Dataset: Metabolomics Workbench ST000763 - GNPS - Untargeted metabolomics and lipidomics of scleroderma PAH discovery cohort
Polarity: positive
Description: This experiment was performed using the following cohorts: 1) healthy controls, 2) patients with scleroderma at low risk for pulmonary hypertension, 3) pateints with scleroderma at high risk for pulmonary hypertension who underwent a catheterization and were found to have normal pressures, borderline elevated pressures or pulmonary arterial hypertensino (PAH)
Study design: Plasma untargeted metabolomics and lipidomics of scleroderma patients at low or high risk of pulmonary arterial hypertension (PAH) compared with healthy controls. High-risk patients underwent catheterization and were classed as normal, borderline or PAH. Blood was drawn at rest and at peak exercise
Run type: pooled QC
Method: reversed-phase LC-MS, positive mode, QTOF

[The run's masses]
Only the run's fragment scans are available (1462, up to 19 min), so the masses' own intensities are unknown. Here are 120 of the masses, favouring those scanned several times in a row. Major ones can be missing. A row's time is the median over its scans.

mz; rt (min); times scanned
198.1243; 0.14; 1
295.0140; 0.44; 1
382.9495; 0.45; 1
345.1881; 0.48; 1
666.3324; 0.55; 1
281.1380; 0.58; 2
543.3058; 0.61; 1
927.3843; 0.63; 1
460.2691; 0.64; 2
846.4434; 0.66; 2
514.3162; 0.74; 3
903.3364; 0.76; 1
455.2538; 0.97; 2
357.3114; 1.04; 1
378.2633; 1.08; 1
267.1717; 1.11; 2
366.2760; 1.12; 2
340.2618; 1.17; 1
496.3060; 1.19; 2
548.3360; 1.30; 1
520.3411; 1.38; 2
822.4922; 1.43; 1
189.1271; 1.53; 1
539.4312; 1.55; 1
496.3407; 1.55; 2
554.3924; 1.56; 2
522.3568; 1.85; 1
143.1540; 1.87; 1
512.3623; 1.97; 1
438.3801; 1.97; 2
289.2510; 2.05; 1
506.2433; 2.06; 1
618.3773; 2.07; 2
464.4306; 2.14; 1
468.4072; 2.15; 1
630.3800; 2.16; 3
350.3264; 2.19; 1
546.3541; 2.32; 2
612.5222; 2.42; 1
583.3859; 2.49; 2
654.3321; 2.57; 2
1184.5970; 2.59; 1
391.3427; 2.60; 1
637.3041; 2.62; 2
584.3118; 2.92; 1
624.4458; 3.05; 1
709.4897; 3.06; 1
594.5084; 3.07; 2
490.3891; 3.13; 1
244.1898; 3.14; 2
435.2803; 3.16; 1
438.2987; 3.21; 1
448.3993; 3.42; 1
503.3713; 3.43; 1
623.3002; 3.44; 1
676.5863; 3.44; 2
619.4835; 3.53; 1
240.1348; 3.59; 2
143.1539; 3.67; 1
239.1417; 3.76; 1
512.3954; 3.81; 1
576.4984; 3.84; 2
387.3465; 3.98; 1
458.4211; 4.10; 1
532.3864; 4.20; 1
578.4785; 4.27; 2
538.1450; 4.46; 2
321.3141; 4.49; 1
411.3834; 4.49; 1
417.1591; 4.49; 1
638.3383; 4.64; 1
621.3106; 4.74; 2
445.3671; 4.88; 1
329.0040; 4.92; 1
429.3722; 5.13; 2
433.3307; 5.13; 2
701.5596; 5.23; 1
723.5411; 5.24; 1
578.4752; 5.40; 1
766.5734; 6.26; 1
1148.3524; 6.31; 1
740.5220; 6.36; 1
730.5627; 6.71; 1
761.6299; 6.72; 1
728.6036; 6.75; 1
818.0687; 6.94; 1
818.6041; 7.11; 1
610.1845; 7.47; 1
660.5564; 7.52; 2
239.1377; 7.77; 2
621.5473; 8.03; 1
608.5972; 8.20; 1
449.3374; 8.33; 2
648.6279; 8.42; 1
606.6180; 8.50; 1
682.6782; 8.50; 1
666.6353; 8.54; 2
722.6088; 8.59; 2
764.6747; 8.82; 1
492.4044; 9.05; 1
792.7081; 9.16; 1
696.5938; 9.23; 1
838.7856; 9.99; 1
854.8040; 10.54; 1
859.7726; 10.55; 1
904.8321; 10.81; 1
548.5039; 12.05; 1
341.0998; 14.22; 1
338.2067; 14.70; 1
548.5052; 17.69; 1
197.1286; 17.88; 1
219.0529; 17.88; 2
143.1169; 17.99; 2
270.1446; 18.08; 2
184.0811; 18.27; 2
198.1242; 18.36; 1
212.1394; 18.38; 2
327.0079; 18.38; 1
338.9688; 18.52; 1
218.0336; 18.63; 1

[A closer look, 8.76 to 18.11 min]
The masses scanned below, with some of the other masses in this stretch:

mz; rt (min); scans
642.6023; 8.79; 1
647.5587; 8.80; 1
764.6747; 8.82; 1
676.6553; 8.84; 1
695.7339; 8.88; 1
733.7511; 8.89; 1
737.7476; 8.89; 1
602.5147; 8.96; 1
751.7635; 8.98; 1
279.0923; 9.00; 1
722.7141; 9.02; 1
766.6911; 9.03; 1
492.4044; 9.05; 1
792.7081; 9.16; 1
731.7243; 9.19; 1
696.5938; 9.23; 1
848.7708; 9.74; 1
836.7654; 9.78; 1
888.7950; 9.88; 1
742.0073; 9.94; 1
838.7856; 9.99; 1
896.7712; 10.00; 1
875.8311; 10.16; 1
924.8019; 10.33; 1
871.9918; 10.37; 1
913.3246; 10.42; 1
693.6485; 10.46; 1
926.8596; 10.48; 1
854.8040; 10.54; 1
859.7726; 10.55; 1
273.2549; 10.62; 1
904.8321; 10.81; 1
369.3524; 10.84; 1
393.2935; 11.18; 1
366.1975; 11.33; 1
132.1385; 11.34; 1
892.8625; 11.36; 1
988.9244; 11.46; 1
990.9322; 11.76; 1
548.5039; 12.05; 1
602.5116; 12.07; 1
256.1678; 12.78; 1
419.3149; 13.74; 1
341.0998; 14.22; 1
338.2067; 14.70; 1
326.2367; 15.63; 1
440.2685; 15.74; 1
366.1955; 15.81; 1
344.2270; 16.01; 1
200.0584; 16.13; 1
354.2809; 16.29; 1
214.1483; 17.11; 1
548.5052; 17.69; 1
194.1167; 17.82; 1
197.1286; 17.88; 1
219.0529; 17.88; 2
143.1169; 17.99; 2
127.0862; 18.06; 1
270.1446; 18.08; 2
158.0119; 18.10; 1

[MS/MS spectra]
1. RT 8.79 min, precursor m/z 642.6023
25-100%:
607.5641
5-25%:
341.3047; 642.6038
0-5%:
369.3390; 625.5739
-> Best ion formula, uncertain: C39H80NO5+.
Annotated peaks: m/z 642.6038 C39H80NO5+ (precursor); m/z 607.5641 C39H75O4+ (loss of H2O + NH3); m/z 341.3047 C21H41O3+

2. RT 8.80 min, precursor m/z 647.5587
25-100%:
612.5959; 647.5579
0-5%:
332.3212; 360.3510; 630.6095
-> Best ion formula, uncertain: C39H76NaO5+.

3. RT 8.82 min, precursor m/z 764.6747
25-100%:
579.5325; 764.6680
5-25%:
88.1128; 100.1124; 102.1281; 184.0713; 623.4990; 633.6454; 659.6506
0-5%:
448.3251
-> Low-mass fragments fit 102.1281 C6H16N+, 100.1124 C6H14N+, 88.1128 C5H14N+. No formula scored well. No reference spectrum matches.

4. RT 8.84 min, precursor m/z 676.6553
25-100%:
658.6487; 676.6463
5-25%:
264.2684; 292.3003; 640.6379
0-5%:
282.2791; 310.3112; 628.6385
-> Mass differences fit H2O to 658.6487. Tentative formulas, best first: C44H86NO3+ 0.58. Under C44H86NO3+: assigned product ions: 658.6487 C44H84NO2+, 640.6379 C44H82NO+, 292.3003 C20H38N+, 264.2684 C18H34N+. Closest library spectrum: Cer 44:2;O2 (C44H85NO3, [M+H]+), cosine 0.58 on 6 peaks; too weak to name it.

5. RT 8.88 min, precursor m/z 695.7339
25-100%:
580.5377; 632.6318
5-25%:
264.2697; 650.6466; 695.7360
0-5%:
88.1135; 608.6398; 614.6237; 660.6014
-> Reads as inorganic or metal-containing ion.

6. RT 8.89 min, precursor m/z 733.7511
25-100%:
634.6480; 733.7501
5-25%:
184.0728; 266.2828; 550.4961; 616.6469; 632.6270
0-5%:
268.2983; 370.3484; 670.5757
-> Tentative formulas, best first: C48H97N2O2+ 0.09. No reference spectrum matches.

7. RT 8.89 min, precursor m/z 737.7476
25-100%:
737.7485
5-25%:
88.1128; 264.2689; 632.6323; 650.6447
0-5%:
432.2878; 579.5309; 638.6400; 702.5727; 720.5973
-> Low-mass fragments fit 88.1128 C5H14N+. Tentative formulas, best first: C47H97N2O3+ 0.21. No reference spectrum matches.

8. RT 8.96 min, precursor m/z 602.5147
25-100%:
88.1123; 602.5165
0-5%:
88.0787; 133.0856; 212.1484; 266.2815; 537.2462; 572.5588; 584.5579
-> Best ion formula, uncertain: C38H68NO4+. A better scan would help confirm this.
Annotated peaks: m/z 602.5165 C38H68NO4+ (precursor); m/z 88.1123 C5H14N+

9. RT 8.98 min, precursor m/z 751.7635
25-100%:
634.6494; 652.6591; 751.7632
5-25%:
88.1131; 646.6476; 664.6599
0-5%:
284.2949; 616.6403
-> Low-mass fragments fit 88.1131 C5H14N+. Tentative formulas, best first: C48H99N2O3+ 0.41. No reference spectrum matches.

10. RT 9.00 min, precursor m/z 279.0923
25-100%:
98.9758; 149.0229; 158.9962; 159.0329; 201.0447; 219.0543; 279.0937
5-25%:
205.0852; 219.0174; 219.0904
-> The ion is C18H16OP+. Some main peaks are unassigned, so the spectrum may be mixed.

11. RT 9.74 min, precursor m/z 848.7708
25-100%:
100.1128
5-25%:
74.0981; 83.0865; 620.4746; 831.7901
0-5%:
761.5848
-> The ion is C53H102NO6+. Class: Glycerolipids.
Annotated peaks: m/z 83.0865 C6H11+

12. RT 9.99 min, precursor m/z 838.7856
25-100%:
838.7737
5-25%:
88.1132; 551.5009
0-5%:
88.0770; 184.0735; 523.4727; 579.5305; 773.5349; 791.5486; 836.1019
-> The ion is C52H104NO6+. Class: Glycerolipids.
Annotated peaks: m/z 551.5009 C35H67O4+; m/z 523.4727 C33H63O4+

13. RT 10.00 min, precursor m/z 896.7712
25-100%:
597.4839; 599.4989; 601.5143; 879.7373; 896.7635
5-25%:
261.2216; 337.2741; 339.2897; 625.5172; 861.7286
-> The ion is best explained as C57H102NO6+.
Annotated peaks: m/z 896.7635 C57H102NO6+ (precursor); m/z 625.5172 C41H69O4+; m/z 339.2897 C21H39O3+; m/z 337.2741 C21H37O3+; m/z 261.2216 C18H29O+

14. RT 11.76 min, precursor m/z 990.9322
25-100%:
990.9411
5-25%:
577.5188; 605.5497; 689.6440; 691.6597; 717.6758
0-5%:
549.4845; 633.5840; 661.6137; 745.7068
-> Best ion formula, uncertain: C63H122NO6+.

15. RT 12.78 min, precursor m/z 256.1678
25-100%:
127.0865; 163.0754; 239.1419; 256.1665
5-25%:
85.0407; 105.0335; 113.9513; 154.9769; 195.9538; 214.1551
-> Mass differences fit NH3 to 239.1419. Low-mass fragments fit 85.0407 C3H5N2O+. No formula scored well. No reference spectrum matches.

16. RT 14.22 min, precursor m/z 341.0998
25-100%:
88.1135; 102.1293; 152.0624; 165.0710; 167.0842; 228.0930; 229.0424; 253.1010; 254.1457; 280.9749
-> No formula scored well. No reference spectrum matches.

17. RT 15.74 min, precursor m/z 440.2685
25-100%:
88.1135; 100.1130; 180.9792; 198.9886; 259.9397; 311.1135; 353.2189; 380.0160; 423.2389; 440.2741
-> Low-mass fragments fit 100.1130 C6H14N+. No formula scored well. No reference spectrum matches.

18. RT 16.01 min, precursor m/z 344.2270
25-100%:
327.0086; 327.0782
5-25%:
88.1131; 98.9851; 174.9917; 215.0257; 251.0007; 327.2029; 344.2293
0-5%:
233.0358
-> Best ion formula, uncertain: C14H34NO8+. This spectrum alone may not be enough to confirm it. Some main peaks are unassigned, so the spectrum may be mixed.

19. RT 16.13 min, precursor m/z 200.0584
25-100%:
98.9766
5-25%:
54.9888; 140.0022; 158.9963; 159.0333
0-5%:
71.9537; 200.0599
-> Likely calcium adduct ion: CaC7H14NO3+.

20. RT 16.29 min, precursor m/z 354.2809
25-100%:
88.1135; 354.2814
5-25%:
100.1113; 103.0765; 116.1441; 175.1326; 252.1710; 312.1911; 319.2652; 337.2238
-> Low-mass fragments fit 116.1441 C7H18N+, 103.0765 C5H11O2+, 100.1113 C6H14N+. No formula scored well. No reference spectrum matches.

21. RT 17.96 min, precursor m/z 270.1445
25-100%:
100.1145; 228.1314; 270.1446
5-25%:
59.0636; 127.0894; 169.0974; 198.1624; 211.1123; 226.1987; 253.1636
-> No formula scored well. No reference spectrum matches.

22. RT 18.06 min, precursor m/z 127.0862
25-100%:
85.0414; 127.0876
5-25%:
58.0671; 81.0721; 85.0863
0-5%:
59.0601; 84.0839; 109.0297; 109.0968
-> Best ion formula, uncertain: C6H11N2O+. May be an in-source fragment.

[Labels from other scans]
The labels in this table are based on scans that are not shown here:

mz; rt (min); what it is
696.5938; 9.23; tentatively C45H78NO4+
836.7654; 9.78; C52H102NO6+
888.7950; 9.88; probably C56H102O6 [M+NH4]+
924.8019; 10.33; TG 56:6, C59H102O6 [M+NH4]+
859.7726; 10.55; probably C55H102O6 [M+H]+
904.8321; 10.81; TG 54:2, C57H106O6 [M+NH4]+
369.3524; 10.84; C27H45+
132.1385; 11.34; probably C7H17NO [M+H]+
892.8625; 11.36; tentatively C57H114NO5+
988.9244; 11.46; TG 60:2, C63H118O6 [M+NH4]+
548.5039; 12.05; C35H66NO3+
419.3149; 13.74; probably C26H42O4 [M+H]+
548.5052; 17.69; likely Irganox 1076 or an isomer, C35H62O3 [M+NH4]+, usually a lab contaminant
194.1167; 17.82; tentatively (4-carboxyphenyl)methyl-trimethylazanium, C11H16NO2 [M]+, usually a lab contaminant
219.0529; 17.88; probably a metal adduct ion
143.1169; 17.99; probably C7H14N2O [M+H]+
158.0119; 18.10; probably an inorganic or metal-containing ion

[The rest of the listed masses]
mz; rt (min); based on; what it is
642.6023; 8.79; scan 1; tentatively C39H80NO5+
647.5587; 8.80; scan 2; tentatively C39H76NaO5+
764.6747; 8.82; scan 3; unassigned
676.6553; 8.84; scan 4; unassigned
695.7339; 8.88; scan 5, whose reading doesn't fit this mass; unassigned
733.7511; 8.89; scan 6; unassigned
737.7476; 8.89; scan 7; unassigned
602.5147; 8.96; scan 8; tentatively C38H68NO4+
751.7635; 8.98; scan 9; unassigned
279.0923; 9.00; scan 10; probably C18H16OP+ (the spectrum may be mixed)
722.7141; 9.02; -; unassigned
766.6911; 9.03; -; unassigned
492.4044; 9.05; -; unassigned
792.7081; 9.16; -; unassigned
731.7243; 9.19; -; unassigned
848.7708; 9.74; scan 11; C53H102NO6+
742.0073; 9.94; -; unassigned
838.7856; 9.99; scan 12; C52H104NO6+
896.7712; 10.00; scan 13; C57H102NO6+
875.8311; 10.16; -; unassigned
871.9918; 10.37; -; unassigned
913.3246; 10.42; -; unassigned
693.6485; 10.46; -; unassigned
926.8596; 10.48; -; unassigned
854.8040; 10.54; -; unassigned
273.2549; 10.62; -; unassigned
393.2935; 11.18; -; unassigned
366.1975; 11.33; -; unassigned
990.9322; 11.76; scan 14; perhaps an isotope peak of C63H122NO6+
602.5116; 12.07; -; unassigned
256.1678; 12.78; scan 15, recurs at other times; unassigned (perhaps background, or a peak's tail)
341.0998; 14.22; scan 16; unassigned
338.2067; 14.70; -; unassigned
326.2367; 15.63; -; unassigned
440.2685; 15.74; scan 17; unassigned
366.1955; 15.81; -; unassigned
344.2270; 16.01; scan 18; tentatively C14H34NO8+ (the spectrum may be mixed)
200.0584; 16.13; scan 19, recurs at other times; probably a calcium adduct ion (perhaps background, or a peak's tail)
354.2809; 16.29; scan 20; unassigned
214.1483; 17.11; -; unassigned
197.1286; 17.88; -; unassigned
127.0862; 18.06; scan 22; tentatively C6H11N2O+
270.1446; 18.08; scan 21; unassigned